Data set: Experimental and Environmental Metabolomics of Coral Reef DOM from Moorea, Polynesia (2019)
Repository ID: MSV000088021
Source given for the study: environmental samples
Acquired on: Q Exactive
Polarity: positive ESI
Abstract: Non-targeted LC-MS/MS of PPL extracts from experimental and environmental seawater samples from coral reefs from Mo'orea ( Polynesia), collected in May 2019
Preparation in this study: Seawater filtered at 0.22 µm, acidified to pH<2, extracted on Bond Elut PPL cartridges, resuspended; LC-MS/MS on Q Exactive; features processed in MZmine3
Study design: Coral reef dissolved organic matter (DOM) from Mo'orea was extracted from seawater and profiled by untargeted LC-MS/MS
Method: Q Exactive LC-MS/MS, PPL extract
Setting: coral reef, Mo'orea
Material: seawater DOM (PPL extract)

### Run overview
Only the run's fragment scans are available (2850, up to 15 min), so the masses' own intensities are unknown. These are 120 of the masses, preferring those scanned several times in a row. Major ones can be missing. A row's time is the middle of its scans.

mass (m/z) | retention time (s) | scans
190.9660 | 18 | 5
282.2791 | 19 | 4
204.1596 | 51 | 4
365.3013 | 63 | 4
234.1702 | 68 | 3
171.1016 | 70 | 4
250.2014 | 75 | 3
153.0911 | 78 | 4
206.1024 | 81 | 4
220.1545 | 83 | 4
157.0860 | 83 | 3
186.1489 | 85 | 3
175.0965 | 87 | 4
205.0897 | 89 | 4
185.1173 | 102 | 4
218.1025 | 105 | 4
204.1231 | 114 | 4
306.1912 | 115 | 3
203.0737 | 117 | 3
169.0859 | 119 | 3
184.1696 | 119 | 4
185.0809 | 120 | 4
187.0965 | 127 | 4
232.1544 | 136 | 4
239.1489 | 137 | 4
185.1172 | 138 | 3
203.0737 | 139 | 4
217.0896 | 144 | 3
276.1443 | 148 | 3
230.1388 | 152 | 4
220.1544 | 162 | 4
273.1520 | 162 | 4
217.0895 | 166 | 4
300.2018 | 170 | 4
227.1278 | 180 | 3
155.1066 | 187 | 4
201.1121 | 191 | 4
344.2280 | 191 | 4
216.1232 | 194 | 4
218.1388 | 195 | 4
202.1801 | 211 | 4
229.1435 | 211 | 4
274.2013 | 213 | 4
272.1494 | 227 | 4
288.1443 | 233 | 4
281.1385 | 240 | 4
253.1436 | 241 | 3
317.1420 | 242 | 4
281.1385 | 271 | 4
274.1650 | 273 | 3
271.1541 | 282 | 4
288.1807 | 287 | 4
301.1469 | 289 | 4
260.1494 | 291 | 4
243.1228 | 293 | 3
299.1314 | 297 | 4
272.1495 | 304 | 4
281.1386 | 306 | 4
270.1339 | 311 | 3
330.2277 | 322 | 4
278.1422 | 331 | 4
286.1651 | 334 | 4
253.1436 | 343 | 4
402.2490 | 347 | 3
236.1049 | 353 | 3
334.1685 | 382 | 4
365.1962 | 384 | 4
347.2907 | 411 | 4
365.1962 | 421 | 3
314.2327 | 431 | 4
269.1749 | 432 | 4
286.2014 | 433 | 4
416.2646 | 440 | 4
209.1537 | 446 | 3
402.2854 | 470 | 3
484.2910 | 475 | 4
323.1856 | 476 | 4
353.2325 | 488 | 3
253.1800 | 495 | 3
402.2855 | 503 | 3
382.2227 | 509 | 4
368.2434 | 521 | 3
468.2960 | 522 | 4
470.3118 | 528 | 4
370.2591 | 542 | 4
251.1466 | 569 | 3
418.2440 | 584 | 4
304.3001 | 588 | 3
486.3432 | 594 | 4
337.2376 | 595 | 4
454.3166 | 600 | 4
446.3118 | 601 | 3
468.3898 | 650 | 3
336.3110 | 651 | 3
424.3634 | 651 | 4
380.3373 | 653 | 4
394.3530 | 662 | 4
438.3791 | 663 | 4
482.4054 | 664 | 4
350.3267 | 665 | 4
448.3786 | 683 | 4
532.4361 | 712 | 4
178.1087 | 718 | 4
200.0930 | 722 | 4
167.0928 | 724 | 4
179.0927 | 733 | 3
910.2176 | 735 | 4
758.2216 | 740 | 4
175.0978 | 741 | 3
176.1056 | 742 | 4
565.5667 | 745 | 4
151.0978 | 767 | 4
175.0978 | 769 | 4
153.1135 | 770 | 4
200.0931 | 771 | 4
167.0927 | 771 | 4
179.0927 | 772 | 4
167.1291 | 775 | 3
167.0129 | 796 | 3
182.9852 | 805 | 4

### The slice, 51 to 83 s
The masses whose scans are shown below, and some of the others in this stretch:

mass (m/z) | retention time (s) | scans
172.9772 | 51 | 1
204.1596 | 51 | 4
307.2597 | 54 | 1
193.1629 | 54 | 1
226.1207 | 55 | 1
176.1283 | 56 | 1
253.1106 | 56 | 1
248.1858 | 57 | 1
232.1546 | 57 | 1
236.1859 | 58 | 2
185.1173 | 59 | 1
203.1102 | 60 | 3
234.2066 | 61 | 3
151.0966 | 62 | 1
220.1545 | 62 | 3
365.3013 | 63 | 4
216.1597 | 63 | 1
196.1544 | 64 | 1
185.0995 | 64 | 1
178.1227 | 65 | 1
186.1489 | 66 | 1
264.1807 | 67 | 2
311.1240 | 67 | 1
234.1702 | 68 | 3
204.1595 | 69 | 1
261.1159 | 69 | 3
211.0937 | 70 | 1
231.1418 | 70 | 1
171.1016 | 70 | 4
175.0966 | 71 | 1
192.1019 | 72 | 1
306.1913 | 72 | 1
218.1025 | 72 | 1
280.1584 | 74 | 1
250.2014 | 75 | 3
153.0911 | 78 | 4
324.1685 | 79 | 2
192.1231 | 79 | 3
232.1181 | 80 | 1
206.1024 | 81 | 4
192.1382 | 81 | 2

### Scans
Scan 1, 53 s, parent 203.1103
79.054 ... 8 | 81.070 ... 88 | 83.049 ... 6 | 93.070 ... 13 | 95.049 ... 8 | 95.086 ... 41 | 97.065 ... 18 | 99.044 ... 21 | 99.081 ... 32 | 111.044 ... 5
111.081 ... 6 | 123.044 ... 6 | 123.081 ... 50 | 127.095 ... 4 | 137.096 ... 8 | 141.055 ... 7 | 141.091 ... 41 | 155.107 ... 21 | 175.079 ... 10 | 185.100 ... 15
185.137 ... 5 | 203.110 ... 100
The ion is C10H19O2S+. (p = 0.98).
Peaks:
203.110 C10H19O2S+ (precursor)
185.100 C10H17OS+ loss of H2O
175.079 C8H15O2S+ loss of C2H4
155.107 C9H15O2+ loss of CH4S
141.091 C8H13O2+ loss of C2H6S
137.096 C9H13O+
111.081 C7H11O+ loss of C3H8OS
111.044 C6H7O2+
99.081 C6H11O+
99.044 C5H7O2+
97.065 C6H9O+
95.086 C7H11+
95.049 C6H7O+
93.070 C7H9+
83.049 C5H7O+
81.070 C6H9+
79.054 C6H7+

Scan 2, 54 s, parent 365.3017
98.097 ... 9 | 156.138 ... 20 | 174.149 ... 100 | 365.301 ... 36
C18H41N2O5+; most likely C18H40N2O5 as [M+H]+. No structure assigned. (p = 0.99). Class: Organonitrogen compounds.
Ranked candidates for C18H40N2O5 [M+H]+:
CC(O)CN(CC(C)O)CC(C)OC(C)CN(CC(C)O)CC(C)O, p=42%
CC(O)CN(CC(C)O)C(C)COCC(C)N(CC(C)O)CC(C)O (in silico), p=8%
something else, p=50%
Peaks:
365.301 C18H41N2O5+ (precursor)
174.149 C9H20NO2+
156.138 C9H18NO+
98.097 C6H12N+

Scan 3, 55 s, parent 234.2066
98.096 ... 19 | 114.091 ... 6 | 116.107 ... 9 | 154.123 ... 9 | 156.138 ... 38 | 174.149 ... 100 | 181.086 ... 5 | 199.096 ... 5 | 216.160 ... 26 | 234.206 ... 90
C12H28NO3+; most likely C12H27NO3 as [M+H]+. No structure assigned. (p = 0.95). Class: Organooxygen compounds.
Peaks:
234.206 C12H28NO3+ (precursor)
174.149 C9H20NO2+ loss of C3H8O
156.138 C9H18NO+
154.123 C9H16NO+
116.107 C6H14NO+
114.091 C6H12NO+
98.096 C6H12N+

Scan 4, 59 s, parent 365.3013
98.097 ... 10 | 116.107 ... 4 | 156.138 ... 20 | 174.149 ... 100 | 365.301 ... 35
C18H41N2O5+; most likely C18H40N2O5 as [M+H]+. No structure assigned. (p = 0.99). Class: Organonitrogen compounds.
Ranked candidates for C18H40N2O5 [M+H]+:
CC(O)CN(CC(C)O)CC(C)OC(C)CN(CC(C)O)CC(C)O, p=42%
CC(O)CN(CC(C)O)C(C)COCC(C)N(CC(C)O)CC(C)O (in silico), p=8%
something else, p=50%
Peaks:
365.301 C18H41N2O5+ (precursor)
174.149 C9H20NO2+
156.138 C9H18NO+
116.107 C6H14NO+
98.097 C6H12N+

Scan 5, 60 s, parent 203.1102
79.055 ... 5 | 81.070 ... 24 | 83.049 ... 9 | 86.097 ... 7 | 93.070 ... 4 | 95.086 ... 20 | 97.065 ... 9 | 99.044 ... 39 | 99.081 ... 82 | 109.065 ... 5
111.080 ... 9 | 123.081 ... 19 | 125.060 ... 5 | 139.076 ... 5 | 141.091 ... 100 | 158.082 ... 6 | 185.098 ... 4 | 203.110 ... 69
Tentative composition C10H19O2S+. (p = 0.59).
Peaks:
203.110 C10H19O2S+ (precursor)
141.091 C8H13O2+ loss of C2H6S
139.076 C8H11O2+
125.060 C7H9O2+
111.080 C7H11O+ loss of C3H8OS
109.065 C7H9O+
99.081 C6H11O+
99.044 C5H7O2+
97.065 C6H9O+
95.086 C7H11+
93.070 C7H9+
83.049 C5H7O+
81.070 C6H9+
79.055 C6H7+

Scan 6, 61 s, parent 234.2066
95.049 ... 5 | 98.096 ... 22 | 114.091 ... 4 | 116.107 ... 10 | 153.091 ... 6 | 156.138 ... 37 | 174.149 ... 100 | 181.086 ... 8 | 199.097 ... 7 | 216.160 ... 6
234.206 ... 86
C12H28NO3+; most likely C12H27NO3 as [M+H]+. No structure assigned. (p = 0.97). Class: Organooxygen compounds.
Peaks:
234.206 C12H28NO3+ (precursor)
174.149 C9H20NO2+ loss of C3H8O
156.138 C9H18NO+
116.107 C6H14NO+
114.091 C6H12NO+
98.096 C6H12N+
95.049 C6H7O+

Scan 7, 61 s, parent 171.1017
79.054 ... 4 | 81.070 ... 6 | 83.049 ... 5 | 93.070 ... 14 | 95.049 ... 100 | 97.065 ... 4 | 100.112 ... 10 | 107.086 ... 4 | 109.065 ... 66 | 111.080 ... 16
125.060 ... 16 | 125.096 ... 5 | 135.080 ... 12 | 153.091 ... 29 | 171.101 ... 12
The ion is C9H15O3+. (p = 1.00).
Ranked candidates for C9H14O3 [M+H]+:
nonane-2,5,8-trione, CC(=O)CCC(=O)CCC(C)=O, p=11%
something else, p=89%
Peaks:
171.101 C9H15O3+ (precursor)
153.091 C9H13O2+ loss of H2O
125.060 C7H9O2+ loss of C2H6O
111.080 C7H11O+ loss of C2H4O2
109.065 C7H9O+ loss of C2H6O2
107.086 C8H11+ loss of CH2O2 + H2O
97.065 C6H9O+ loss of C3H6O2
95.049 C6H7O+ loss of C3H8O2
93.070 C7H9+ loss of C2H6O3
83.049 C5H7O+ loss of C4H8O2
81.070 C6H9+ loss of C3H6O3
79.054 C6H7+ loss of C3H8O3

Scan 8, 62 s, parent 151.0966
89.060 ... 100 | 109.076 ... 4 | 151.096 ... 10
Likely Triethylene glycol, OCCOCCOCCO (C6H14O4, [M+H]+). (p = 0.80). Class: Organooxygen compounds.
Ranked candidates for C6H14O4 [M+H]+:
Triethylene glycol, OCCOCCOCCO, p=80%
something else, p=20%
Peaks:
151.096 C6H15O4+ (precursor)
89.060 C4H9O2+ (*CCOCCO)

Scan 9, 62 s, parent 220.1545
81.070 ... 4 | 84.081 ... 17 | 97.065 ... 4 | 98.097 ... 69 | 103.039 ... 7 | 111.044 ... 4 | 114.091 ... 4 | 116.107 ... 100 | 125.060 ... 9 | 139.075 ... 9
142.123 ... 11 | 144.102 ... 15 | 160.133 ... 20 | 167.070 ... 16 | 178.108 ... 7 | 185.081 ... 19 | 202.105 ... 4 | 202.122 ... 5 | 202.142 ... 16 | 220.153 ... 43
C10H22NO4+; most likely C10H21NO4 as [M+H]+. No structure assigned. (p = 0.91).
Peaks:
220.153 C10H22NO4+ (precursor)
178.108 C7H16NO4+ loss of C3H6
160.133 C8H18NO2+ loss of C2H4O2
144.102 C7H14NO2+ loss of C3H8O2
142.123 C8H16NO+ loss of C2H6O3
139.075 C8H11O2+
125.060 C7H9O2+
116.107 C6H14NO+
114.091 C6H12NO+
111.044 C6H7O2+
103.039 C4H7O3+
98.097 C6H12N+
97.065 C6H9O+
84.081 C5H10N+
81.070 C6H9+

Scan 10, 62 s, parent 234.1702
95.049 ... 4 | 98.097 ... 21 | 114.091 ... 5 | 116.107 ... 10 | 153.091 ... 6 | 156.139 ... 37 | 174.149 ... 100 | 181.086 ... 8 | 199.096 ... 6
The ion is C11H24NO4+. (p = 1.00).
Peaks:
174.149 C9H20NO2+ loss of C2H4O2
156.139 C9H18NO+ loss of C2H6O3
153.091 C9H13O2+
116.107 C6H14NO+
114.091 C6H12NO+
98.097 C6H12N+
95.049 C6H7O+

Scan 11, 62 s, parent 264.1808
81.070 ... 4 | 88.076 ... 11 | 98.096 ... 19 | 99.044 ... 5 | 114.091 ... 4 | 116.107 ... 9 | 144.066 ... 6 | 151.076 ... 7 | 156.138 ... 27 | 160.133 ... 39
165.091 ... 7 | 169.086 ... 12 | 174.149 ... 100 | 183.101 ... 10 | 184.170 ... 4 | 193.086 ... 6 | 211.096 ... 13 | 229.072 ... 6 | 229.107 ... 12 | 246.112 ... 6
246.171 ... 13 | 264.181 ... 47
Tentative composition C12H26NO5+. (p = 0.84).
Peaks:
264.181 C12H26NO5+ (precursor)
246.171 C12H24NO4+ loss of H2O
184.170 C11H22NO+ loss of CH4O4
183.101 C10H15O3+
174.149 C9H20NO2+ loss of C3H6O3
169.086 C9H13O3+
160.133 C8H18NO2+
156.138 C9H18NO+
151.076 C9H11O2+
144.066 C6H10NO3+
116.107 C6H14NO+
114.091 C6H12NO+
99.044 C5H7O2+
98.096 C6H12N+
88.076 C4H10NO+
81.070 C6H9+

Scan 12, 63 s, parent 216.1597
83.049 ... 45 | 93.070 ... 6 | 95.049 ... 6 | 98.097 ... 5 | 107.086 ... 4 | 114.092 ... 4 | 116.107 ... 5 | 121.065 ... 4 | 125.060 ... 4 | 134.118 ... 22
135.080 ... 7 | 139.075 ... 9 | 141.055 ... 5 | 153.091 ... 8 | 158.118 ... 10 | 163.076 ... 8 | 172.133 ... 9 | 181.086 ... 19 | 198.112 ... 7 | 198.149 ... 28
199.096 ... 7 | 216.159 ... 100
The ion is C11H22NO3+. (p = 1.00).
Peaks:
216.159 C11H22NO3+ (precursor)
198.149 C11H20NO2+ loss of H2O
172.133 C9H18NO2+ loss of C2H4O
158.118 C8H16NO2+ loss of C3H6O
153.091 C9H13O2+
139.075 C8H11O2+
134.118 C6H16NO2+ loss of C5H6O
121.065 C8H9O+
116.107 C6H14NO+
114.092 C6H12NO+
107.086 C8H11+
98.097 C6H12N+
95.049 C6H7O+
93.070 C7H9+
83.049 C5H7O+

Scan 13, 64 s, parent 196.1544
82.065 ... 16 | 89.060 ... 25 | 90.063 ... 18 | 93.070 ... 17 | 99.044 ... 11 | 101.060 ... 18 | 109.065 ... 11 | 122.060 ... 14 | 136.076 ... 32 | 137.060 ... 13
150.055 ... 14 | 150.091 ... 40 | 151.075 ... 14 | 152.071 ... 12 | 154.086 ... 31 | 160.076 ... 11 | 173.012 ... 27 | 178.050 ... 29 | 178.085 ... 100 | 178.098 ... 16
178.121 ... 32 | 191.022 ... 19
Tentative composition C8H22NO4+. A better scan would help confirm this.

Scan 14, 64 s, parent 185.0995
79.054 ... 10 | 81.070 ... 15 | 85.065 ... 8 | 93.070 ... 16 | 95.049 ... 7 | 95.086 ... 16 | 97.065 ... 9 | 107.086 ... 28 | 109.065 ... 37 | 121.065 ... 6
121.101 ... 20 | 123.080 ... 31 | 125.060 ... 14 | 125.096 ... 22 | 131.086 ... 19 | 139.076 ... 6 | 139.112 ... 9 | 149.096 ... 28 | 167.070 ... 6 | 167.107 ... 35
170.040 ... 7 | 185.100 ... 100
Tentative composition C10H17OS+. (p = 0.72).
Peaks:
185.100 C10H17OS+ (precursor)
139.112 C9H15O+ loss of CH2S
131.086 C10H11+
121.065 C8H9O+
109.065 C7H9O+ loss of C3H8S
107.086 C8H11+ loss of C2H6OS
97.065 C6H9O+ loss of C4H8S
95.086 C7H11+ loss of C3H6OS
95.049 C6H7O+ loss of C4H10S
93.070 C7H9+ loss of C3H8OS
85.065 C5H9O+
81.070 C6H9+
79.054 C6H7+

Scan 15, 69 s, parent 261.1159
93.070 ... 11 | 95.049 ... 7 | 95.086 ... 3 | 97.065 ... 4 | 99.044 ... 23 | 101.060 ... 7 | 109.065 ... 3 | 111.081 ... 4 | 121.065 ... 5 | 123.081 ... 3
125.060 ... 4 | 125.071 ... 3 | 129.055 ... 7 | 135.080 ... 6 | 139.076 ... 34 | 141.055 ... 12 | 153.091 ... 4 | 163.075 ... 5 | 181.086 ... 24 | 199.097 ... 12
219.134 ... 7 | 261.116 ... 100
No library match. Ranked ion formulas (unconfirmed): C12H21O4S+, score 0.87. If C12H21O4S+: assigned product ions: 199.097 C10H15O4+, 181.086 C10H13O3+, 163.075 C10H11O2+, 153.091 C9H13O2+, 141.055 C7H9O3+, 139.076 C8H11O2+, 129.055 C6H9O3+, 125.060 C7H9O2+, 121.065 C8H9O+, 111.081 C7H11O+, 109.065 C7H9O+, 101.060 C5H9O2+, 99.044 C5H7O2+, 97.065 C6H9O+, 95.086 C7H11+, 95.049 C6H7O+, 93.070 C7H9+.

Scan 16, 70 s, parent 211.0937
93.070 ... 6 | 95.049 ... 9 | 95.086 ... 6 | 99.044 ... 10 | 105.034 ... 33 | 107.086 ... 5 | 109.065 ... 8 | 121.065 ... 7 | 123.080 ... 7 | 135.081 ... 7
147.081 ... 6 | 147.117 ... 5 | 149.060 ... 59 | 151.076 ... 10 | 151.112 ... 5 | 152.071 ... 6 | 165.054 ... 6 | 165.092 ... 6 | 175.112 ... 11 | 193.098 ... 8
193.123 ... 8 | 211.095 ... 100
Tentative composition C9H16NaO4+. A better scan would help confirm this.

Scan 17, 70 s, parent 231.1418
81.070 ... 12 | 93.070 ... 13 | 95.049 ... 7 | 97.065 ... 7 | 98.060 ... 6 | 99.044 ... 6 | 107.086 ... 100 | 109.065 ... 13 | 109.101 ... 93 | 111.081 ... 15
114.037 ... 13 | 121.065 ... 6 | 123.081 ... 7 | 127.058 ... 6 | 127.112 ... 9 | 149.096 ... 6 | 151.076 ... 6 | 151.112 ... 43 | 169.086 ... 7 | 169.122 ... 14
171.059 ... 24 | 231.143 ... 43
Tentative composition C12H23O2S+. A better scan would help confirm this. (p = 0.89).
Peaks:
231.143 C12H23O2S+ (precursor)
169.122 C10H17O2+ loss of C2H6S
151.112 C10H15O+
127.112 C8H15O+
127.058 C7H11S+
121.065 C8H9O+
111.081 C7H11O+
109.101 C8H13+
109.065 C7H9O+
107.086 C8H11+
99.044 C5H7O2+
97.065 C6H9O+
95.049 C6H7O+
93.070 C7H9+
81.070 C6H9+

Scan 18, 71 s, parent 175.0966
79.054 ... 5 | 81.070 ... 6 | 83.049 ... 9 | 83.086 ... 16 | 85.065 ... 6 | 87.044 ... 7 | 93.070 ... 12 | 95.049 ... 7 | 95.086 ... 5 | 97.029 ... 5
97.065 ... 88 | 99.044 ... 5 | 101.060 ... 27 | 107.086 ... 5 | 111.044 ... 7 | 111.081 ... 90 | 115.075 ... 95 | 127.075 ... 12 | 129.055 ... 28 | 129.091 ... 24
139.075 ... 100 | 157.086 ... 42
C8H15O4+; most likely C8H14O4 as [M+H]+. No structure assigned. (p = 0.91).
Peaks:
157.086 C8H13O3+ loss of H2O
139.075 C8H11O2+ loss of 2 H2O
129.091 C7H13O2+ loss of CH2O2
129.055 C6H9O3+ loss of C2H6O
127.075 C7H11O2+ loss of CH4O2
115.075 C6H11O2+ loss of C2H4O2
111.081 C7H11O+ loss of CH2O2 + H2O
111.044 C6H7O2+
101.060 C5H9O2+ loss of C3H6O2
99.044 C5H7O2+ loss of C3H8O2
97.065 C6H9O+ loss of C2H6O3
97.029 C5H5O2+
95.086 C7H11+ loss of CH4O4
95.049 C6H7O+
93.070 C7H9+
87.044 C4H7O2+ loss of C4H8O2
85.065 C5H9O+ loss of C3H6O3
83.086 C6H11+ loss of C2H4O4
83.049 C5H7O+ loss of C3H8O3
81.070 C6H9+ loss of C2H6O4
79.054 C6H7+

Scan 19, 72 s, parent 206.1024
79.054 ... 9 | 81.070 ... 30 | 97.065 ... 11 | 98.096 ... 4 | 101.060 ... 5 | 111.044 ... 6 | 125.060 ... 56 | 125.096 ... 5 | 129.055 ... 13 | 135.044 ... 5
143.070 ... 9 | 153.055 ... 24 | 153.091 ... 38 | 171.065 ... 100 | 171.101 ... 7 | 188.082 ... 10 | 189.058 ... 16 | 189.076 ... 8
C8H16NO5+; most likely C8H12O5 as [M+NH4]+. No structure assigned. (p = 0.97).
Peaks:
189.076 C8H13O5+ loss of NH3
171.065 C8H11O4+ loss of H2O + NH3
153.055 C8H9O3+ loss of 2 H2O + NH3
143.070 C7H11O3+ loss of CH5NO2
135.044 C8H7O2+
129.055 C6H9O3+ loss of C2H7NO2
125.060 C7H9O2+
111.044 C6H7O2+
101.060 C5H9O2+
97.065 C6H9O+
81.070 C6H9+
79.054 C6H7+

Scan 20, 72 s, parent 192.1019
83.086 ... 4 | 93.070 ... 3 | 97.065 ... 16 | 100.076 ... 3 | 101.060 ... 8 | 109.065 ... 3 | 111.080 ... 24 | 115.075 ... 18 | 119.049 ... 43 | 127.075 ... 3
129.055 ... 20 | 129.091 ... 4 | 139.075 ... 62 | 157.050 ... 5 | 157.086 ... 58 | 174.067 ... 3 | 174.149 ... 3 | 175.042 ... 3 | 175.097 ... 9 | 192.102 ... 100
Tentative composition C11H14NO2+. (p = 0.88).
Peaks:
192.102 C11H14NO2+ (precursor)
139.075 C8H11O2+ loss of C3H3N
127.075 C7H11O2+ loss of C4H3N
119.049 C8H7O+ loss of C3H7NO
115.075 C6H11O2+ loss of C5H3N
111.080 C7H11O+ loss of C4H3NO
109.065 C7H9O+ loss of C4H5NO
101.060 C5H9O2+ loss of C6H5N
100.076 C5H10NO+ loss of C6H4O
97.065 C6H9O+ loss of C5H5NO
93.070 C7H9+ loss of C4H5NO2
83.086 C6H11+

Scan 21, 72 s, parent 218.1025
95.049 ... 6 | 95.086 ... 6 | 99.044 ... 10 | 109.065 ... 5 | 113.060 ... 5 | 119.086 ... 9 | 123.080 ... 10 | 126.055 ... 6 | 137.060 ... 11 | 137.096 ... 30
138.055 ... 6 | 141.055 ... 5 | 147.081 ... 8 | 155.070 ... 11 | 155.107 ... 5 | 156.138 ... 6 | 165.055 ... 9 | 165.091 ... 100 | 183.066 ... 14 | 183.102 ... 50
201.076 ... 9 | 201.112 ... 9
Tentative composition C9H16NO5+. Much of the strong signal is not assigned to this ion.

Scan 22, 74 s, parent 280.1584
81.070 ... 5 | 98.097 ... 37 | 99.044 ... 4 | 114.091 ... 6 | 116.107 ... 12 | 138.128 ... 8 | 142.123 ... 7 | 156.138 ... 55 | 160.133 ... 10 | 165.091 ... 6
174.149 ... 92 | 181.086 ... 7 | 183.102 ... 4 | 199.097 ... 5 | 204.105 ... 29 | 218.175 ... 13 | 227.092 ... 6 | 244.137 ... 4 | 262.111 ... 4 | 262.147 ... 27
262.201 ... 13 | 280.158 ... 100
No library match. Ranked ion formulas (unconfirmed): C12H26NO4S+, score 0.66. Top candidate: [M+H]+ of C12H25NO4S. If C12H26NO4S+: peaks explained: 262.147 C12H24NO3S+, 244.137 C12H22NO2S+, 218.175 C11H24NO3+, 204.105 C9H18NO2S+, 183.102 C10H15O3+, 174.149 C9H20NO2+, 160.133 C8H18NO2+, 156.138 C9H18NO+, 142.123 C8H16NO+, 138.128 C9H16N+, 116.107 C6H14NO+, 114.091 C6H12NO+, 99.044 C5H7O2+, 98.097 C6H12N+, 81.070 C6H9+. Losses from the precursor: H2O to 262.147.

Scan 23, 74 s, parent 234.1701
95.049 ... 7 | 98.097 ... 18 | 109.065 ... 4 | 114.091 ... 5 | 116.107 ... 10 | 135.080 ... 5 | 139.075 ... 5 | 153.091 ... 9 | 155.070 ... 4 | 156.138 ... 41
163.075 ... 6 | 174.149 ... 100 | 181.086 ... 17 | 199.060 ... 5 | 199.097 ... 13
C11H24NO4+; most likely C11H23NO4 as [M+H]+. No structure assigned. (p = 0.81).
Peaks:
174.149 C9H20NO2+ loss of C2H4O2
156.138 C9H18NO+ loss of C2H6O3
153.091 C9H13O2+
139.075 C8H11O2+
116.107 C6H14NO+
114.091 C6H12NO+
109.065 C7H9O+
98.097 C6H12N+
95.049 C6H7O+

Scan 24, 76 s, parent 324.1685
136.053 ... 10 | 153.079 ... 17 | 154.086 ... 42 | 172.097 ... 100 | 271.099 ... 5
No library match. No formula scored well. Low-mass fragments fit 172.097 C8H14NO3+, 154.086 C8H12NO2+.

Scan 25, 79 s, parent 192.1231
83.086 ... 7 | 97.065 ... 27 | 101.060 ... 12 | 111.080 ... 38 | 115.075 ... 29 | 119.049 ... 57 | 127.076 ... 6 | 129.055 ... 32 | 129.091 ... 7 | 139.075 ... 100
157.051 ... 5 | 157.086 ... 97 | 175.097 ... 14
C8H18NO4+; most likely C8H14O4 as [M+NH4]+. No structure assigned. (p = 0.96).
Peaks:
175.097 C8H15O4+ loss of NH3
157.086 C8H13O3+ loss of H2O + NH3
139.075 C8H11O2+ loss of 2 H2O + NH3
129.091 C7H13O2+ loss of CH5NO2
129.055 C6H9O3+
127.076 C7H11O2+
115.075 C6H11O2+ loss of C2H7NO2
111.080 C7H11O+
101.060 C5H9O2+ loss of C3H9NO2
97.065 C6H9O+
83.086 C6H11+

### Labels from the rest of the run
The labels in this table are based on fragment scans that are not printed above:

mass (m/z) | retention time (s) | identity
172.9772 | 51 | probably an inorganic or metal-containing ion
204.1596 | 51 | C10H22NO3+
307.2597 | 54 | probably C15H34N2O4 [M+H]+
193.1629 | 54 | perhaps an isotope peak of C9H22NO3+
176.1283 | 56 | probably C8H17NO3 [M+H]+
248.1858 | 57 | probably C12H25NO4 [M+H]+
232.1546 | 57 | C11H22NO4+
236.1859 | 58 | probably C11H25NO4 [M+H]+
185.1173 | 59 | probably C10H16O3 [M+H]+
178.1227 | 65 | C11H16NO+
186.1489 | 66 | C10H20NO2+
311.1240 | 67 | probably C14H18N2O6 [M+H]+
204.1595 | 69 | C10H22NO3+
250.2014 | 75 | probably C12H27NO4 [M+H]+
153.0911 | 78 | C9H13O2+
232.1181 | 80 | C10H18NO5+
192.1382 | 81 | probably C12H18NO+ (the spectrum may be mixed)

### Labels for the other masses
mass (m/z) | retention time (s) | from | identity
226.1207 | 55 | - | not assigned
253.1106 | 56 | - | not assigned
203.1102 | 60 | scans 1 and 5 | C10H19O2S+
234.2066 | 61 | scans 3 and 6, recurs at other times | probably C12H27NO3 [M+H]+ (perhaps background, or a peak's tail)
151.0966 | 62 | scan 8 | likely Triethylene glycol, C6H14O4 [M+H]+, usually a lab contaminant
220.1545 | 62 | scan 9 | probably C10H21NO4 [M+H]+
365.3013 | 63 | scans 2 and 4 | probably C18H40N2O5 [M+H]+
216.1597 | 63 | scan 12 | C11H22NO3+
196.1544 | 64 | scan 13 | tentatively C8H22NO4+
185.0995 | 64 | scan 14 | tentatively C10H17OS+
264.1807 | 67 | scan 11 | tentatively C12H26NO5+
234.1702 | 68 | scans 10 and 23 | probably C11H23NO4 [M+H]+
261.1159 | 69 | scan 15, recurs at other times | not assigned (perhaps background, or a peak's tail)
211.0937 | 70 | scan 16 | tentatively C9H16NaO4+
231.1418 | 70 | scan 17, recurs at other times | tentatively C12H23O2S+ (perhaps background, or a peak's tail)
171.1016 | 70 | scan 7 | C9H15O3+
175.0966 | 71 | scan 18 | probably C8H14O4 [M+H]+
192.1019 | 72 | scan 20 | tentatively C11H14NO2+
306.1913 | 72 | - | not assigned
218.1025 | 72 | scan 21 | tentatively C9H16NO5+ (the spectrum may be mixed)
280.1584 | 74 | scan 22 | not assigned
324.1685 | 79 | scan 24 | not assigned
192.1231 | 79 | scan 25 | probably C8H14O4 [M+NH4]+
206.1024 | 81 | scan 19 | probably C8H12O5 [M+NH4]+